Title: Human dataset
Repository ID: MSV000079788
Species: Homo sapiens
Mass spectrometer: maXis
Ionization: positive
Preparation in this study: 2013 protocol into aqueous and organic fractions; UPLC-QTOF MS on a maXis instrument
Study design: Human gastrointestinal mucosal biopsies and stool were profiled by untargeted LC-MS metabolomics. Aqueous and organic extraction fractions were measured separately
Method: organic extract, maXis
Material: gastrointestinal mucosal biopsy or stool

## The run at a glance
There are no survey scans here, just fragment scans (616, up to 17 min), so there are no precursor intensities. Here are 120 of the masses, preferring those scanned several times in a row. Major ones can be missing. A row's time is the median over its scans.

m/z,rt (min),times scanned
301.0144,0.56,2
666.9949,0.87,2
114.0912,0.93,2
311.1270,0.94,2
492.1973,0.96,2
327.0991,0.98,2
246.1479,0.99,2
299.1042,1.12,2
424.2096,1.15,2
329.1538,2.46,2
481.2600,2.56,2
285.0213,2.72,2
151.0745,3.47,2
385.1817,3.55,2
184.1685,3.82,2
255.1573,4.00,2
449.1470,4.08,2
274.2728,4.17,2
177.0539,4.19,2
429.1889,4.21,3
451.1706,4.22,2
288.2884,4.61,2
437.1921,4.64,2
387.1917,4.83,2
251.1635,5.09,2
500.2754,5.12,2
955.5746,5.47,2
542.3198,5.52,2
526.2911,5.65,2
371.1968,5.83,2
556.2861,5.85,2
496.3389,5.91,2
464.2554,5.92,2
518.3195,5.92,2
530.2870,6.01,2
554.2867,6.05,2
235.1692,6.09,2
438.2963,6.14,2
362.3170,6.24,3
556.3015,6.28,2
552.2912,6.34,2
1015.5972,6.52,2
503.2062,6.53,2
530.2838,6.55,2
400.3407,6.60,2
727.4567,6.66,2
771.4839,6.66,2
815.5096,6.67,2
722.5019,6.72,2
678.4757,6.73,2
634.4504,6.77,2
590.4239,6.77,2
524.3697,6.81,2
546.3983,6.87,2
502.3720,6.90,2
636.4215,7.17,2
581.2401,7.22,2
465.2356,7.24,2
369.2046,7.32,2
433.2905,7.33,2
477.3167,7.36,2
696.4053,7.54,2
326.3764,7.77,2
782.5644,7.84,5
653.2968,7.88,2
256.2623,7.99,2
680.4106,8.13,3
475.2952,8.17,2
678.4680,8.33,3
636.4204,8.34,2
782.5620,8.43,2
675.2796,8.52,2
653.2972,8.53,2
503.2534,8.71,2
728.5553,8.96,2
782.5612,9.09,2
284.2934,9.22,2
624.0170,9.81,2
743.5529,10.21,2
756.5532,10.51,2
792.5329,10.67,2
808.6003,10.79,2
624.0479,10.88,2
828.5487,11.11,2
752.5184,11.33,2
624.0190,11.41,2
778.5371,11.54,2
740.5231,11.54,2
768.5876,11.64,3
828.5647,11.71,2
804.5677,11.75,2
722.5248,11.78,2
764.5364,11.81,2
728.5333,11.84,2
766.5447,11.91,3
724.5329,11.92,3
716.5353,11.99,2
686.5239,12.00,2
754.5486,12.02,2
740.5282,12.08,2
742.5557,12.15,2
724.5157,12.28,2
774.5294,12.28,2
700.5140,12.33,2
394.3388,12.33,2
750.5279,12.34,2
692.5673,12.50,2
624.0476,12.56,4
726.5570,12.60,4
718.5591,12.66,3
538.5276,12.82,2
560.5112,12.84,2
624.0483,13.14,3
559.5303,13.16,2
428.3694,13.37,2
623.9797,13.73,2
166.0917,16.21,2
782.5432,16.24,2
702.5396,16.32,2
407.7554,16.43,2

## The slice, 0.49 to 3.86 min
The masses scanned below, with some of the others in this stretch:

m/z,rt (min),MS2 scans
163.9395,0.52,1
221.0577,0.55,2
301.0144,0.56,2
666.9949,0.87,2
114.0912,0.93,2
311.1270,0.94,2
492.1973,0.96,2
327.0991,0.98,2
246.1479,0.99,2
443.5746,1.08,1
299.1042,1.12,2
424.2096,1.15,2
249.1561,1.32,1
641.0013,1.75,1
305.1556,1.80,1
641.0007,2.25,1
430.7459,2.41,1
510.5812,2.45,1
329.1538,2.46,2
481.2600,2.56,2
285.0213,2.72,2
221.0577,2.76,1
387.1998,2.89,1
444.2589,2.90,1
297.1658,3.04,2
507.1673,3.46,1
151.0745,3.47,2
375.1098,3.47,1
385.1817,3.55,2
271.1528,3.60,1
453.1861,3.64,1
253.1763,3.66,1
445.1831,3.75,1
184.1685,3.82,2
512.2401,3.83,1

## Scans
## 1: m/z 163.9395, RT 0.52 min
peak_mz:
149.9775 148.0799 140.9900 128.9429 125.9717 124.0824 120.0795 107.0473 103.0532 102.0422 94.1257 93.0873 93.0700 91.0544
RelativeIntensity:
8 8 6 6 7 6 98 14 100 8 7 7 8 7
No formula scored well. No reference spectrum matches.

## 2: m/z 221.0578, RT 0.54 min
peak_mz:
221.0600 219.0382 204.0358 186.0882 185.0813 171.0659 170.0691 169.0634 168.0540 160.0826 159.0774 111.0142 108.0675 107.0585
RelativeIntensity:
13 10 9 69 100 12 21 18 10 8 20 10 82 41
Ion C10H10ClN4+, likely [M+H]+ of C10H9ClN4; structure open. This scan alone may not settle the call. Estimated probability 0.76.
Fragment ions: 171.0659 C9H7N4+ (loss of CH3Cl); 185.0813 C10H9N4+ (loss of HCl); 221.0600 C10H10ClN4+ (precursor)

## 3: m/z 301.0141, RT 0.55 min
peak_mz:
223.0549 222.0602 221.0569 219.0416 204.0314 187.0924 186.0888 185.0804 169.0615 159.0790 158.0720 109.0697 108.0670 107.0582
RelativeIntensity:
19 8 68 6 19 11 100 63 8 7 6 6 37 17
Mass differences fit SO3 to 221.0569. Candidate ion formulas, none certain: C10H10ClN4O3S+ 0.11. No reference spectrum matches.

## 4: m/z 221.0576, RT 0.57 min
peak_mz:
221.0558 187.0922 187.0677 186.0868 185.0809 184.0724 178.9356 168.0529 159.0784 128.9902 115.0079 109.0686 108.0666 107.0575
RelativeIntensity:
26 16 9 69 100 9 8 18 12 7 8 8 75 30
Ion C10H10ClN4+, likely [M+H]+ of C10H9ClN4; structure open. This scan alone may not settle the call. Estimated probability 0.76.
Fragment ions: 185.0809 C10H9N4+ (loss of HCl); 221.0558 C10H10ClN4+ (precursor)

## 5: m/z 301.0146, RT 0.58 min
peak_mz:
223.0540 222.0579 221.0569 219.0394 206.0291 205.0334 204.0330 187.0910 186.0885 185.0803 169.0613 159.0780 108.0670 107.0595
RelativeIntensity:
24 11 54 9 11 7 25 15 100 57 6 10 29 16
Mass differences fit SO3 to 221.0569. Candidate ion formulas, none certain: C10H10ClN4O3S+ 0.20. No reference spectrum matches.

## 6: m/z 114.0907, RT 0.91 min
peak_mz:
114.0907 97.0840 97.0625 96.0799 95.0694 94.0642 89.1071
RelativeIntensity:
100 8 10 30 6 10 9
Best ion formula, uncertain: C6H12NO+. This scan alone may not settle the call.

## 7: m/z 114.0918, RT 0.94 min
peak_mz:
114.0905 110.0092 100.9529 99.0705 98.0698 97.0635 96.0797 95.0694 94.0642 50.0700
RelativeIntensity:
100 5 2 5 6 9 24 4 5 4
Ion C6H12NO+, likely [M+H]+ of C6H11NO; structure open. This scan alone may not settle the call. Estimated probability 0.86.
Fragment ions: 96.0797 C6H10N+ (loss of H2O); 97.0635 C6H9O+ (loss of NH3); 114.0905 C6H12NO+ (precursor)

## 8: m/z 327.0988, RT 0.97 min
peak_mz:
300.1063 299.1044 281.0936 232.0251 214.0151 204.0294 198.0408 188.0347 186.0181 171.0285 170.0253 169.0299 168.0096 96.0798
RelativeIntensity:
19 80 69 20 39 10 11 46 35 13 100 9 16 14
Mass differences fit CO to 299.1044, CH2O2 to 281.0936. No formula scored well. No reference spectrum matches.

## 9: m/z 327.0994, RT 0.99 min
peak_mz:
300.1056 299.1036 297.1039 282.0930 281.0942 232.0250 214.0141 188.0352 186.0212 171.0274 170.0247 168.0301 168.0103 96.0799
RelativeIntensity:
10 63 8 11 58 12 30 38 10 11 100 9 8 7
Mass differences fit CO to 299.1036, CH2O2 to 281.0942. Candidate ion formulas, none certain: C14H19N2O5S+ 0.69. The first would be C14H18N2O5S as [M+H]+. Under C14H19N2O5S+: assigned product ions: 299.1036 C13H19N2O4S+, 281.0942 C13H17N2O3S+, 232.0250 C8H10NO5S+, 188.0352 C10H6NO3+, 186.0212 C7H8NO3S+, 168.0103 C7H6NO2S+, 96.0799 C6H10N+. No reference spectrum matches.

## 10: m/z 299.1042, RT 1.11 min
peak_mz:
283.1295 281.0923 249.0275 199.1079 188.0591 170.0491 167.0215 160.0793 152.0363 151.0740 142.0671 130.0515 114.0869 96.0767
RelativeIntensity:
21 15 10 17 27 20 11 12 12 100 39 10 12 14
Mass differences fit H2O to 281.0923. Candidate ion formulas, none certain: C13H19N2O4S+ 0.14. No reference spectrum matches.

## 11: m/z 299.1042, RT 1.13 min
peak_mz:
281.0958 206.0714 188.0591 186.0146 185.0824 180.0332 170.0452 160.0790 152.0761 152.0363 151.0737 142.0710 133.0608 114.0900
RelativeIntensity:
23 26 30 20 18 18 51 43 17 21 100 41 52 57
No formula scored well. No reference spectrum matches.

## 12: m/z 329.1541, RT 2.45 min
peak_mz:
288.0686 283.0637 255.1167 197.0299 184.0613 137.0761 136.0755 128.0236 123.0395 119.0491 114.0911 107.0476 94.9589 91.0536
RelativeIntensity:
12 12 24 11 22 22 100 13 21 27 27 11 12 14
No formula scored well. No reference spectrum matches.

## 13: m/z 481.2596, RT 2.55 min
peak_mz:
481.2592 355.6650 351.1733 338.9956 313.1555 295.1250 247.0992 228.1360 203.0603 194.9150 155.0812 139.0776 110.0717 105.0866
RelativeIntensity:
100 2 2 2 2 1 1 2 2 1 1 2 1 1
The ion is C20H42NaO11+. This ion alone may not settle the call.

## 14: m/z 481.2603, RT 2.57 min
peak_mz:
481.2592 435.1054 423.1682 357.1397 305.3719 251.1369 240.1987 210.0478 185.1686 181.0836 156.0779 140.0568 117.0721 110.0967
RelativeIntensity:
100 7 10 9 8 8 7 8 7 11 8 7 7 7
The ion is C20H42NaO11+. This ion alone may not settle the call.

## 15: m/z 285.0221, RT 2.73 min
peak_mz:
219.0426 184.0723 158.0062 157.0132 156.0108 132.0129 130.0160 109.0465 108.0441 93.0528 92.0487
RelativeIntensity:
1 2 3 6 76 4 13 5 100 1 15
Tentatively Sulfachloropyridazine, Nc1ccc(S(=O)(=O)Nc2ccc(Cl)nn2)cc1 (C10H9ClN4O2S, [M+H]+). Estimated probability 0.65.
Fragment ions: 92.0487 C6H6N+; 108.0441 C6H6NO+; 130.0160 C4H5ClN3+; 156.0108 C6H6NO2S+
Possible structures for C10H9ClN4O2S [M+H]+ (probability): Sulfachloropyridazine, Nc1ccc(S(=O)(=O)Nc2ccc(Cl)nn2)cc1: 65%; Sulfaclozine, Nc1ccc(S(=O)(=O)Nc2cncc(Cl)n2)cc1: 6%; not listed: 29%

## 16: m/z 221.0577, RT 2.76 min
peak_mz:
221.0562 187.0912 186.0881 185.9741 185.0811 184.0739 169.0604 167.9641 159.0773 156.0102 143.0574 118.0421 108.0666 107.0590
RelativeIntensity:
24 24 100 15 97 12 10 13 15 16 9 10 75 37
Ion C10H10ClN4+, likely [M+H]+ of C10H9ClN4; structure open. This scan alone may not settle the call. Estimated probability 0.79.
Fragment ions: 107.0590 C6H7N2+; 185.0811 C10H9N4+ (loss of HCl); 221.0562 C10H10ClN4+ (precursor)

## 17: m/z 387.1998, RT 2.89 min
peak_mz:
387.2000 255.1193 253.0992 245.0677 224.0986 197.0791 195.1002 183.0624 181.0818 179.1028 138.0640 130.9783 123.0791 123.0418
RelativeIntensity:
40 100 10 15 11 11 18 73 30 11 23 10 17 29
Ion C17H32NaO8+, likely [M+Na]+ of C17H32O8; structure open. This scan alone may not settle the call. Estimated probability 0.82.
Fragment ions: 123.0418 C5H8NaO2+; 123.0791 C8H11O+; 179.1028 C9H16NaO2+; 181.0818 C8H14NaO3+; 183.0624 C7H12NaO4+; 255.1193 C11H20NaO5+; 387.2000 C17H32NaO8+ (precursor)

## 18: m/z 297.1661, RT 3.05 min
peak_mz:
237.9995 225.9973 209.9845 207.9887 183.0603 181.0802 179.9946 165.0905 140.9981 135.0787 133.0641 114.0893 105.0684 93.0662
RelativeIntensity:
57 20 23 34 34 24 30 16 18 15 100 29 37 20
No formula scored well. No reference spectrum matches.

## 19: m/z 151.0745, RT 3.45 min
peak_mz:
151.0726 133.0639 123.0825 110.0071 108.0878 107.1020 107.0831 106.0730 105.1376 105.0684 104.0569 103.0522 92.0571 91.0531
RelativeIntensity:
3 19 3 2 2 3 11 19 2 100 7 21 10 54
Best ion formula, uncertain: C9H11O2+. This scan alone may not settle the call. Estimated probability 0.77.
Fragment ions: 91.0531 C7H7+ (loss of C2H4O2); 105.0684 C8H9+ (loss of CH2O2); 133.0639 C9H9O+ (loss of H2O)

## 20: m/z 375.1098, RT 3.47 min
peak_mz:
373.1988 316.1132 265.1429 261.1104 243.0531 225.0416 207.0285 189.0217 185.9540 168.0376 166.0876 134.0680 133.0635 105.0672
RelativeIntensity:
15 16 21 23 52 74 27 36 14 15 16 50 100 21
No formula scored well. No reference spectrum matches.

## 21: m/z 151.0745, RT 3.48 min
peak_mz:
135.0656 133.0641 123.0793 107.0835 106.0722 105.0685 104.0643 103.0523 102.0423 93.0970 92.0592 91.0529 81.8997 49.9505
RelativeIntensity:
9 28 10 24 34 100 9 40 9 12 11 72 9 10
Best ion formula, uncertain: C9H11O2+. This scan alone may not settle the call. Estimated probability 0.79.
Fragment ions: 91.0529 C7H7+ (loss of C2H4O2); 105.0685 C8H9+ (loss of CH2O2); 123.0793 C8H11O+ (loss of CO); 133.0641 C9H9O+ (loss of H2O)

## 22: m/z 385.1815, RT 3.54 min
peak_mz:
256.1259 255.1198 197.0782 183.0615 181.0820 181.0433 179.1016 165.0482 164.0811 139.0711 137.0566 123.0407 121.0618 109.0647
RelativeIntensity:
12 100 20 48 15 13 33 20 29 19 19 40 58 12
Best ion formula, uncertain: C19H29O8+. This scan alone may not settle the call. Much of the strong signal is not assigned to this ion.

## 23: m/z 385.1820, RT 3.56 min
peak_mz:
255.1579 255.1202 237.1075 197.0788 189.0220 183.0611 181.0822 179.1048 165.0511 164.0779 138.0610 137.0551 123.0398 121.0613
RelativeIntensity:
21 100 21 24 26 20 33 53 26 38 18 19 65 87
[M+H]+ of C19H28O8; a weak lead is Artesunate, CC1CCC2C(C)C(OC(=O)CCC(=O)O)OC3OC4(C)CCC1C32OO4 or something close to it. Much of the strong signal is not assigned to this ion.

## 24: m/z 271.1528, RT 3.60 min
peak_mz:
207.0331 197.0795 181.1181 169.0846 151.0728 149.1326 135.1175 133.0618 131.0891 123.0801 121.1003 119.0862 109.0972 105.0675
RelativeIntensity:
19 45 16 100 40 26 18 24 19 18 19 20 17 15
Ion C14H23O5+, likely [M+H]+ of C14H22O5; structure open. Much of the strong signal is not assigned to this ion.

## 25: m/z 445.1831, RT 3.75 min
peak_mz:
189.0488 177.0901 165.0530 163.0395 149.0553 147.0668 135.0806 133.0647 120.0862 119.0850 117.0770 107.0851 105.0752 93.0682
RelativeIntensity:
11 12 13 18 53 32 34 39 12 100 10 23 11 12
Best ion formula, uncertain: C24H29O8+. This scan alone may not settle the call. Estimated probability 0.87.
Fragment ions: 107.0851 C8H11+; 119.0850 C9H11+; 133.0647 C9H9O+; 135.0806 C9H11O+; 163.0395 C9H7O3+; 165.0530 C9H9O3+; 177.0901 C11H13O2+
Possible structures for C24H28O8 [M+H]+ (probability): Cc1ccc(C2OC3COC(c4ccc(C)c(C(=O)O)c4)OC3C(C(O)CO)O2)cc1C (in silico): 6%; Cc1ccc(C2OC3COC(c4ccc(C(=O)O)c(C)c4)OC3C(C(O)CO)O2)cc1C (in silico): 6%; not listed: 88%

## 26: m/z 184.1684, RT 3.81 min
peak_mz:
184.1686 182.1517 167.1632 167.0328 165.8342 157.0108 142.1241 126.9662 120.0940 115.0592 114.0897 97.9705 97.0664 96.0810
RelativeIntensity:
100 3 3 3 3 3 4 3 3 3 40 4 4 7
Ion C11H22NO+, likely [M+H]+ of C11H21NO; structure open. Estimated probability 0.79.
Fragment ions: 96.0810 C6H10N+ (loss of C5H12O); 114.0897 C6H12NO+ (loss of C5H10); 184.1686 C11H22NO+ (precursor)

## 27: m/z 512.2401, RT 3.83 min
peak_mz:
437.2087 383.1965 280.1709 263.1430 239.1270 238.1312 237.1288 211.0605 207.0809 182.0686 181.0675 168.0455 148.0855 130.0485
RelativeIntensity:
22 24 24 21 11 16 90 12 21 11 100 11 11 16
Ion C24H38N3O7S+, likely [M+H]+ of C24H37N3O7S; structure open. Estimated probability 0.90. Class: Carboxylic acids and derivatives.
Fragment ions: 130.0485 C5H8NO3+; 148.0855 C8H10N3+; 181.0675 C10H13OS+; 211.0605 C10H11O5+; 239.1270 C13H19O4+; 437.2087 C22H33N2O5S+ (loss of C2H5NO2)
Possible structures for C24H37N3O7S [M+H]+ (probability): CC(C)(C)c1cc(SCC(NC(=O)CCC(N)C(=O)O)C(=O)NCC(=O)O)cc(C(C)(C)C)c1O (in silico): 23%; not listed: 77%

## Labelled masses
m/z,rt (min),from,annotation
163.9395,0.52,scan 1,unknown
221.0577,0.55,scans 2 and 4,probably C10H9ClN4 [M+H]+
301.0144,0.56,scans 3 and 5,unknown
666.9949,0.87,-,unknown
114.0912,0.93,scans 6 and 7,probably C6H11NO [M+H]+
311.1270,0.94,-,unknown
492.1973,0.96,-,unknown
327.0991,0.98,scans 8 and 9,unknown
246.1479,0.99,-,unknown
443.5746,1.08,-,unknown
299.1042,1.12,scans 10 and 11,unknown
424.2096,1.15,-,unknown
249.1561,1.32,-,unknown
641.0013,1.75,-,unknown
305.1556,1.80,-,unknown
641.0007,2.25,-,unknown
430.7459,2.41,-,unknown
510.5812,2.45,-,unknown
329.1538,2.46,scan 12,unknown
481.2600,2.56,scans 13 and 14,probably C20H42NaO11+
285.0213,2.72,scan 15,"tentatively Sulfachloropyridazine, C10H9ClN4O2S [M+H]+, often an added standard"
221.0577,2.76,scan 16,probably C10H9ClN4 [M+H]+
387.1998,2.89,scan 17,probably C17H32O8 [M+Na]+
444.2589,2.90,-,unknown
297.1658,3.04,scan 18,unknown
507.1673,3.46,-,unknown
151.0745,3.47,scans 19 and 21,tentatively C9H11O2+
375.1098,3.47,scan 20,unknown
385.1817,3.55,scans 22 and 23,"tentatively Artesunate or an isomer, C19H28O8 [M+H]+ (the spectrum may be mixed)"
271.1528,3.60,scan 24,probably C14H22O5 [M+H]+ (the spectrum may be mixed)
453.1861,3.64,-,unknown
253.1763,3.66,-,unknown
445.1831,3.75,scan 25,tentatively C24H29O8+
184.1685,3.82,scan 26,probably C11H21NO [M+H]+
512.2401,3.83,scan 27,probably C24H37N3O7S [M+H]+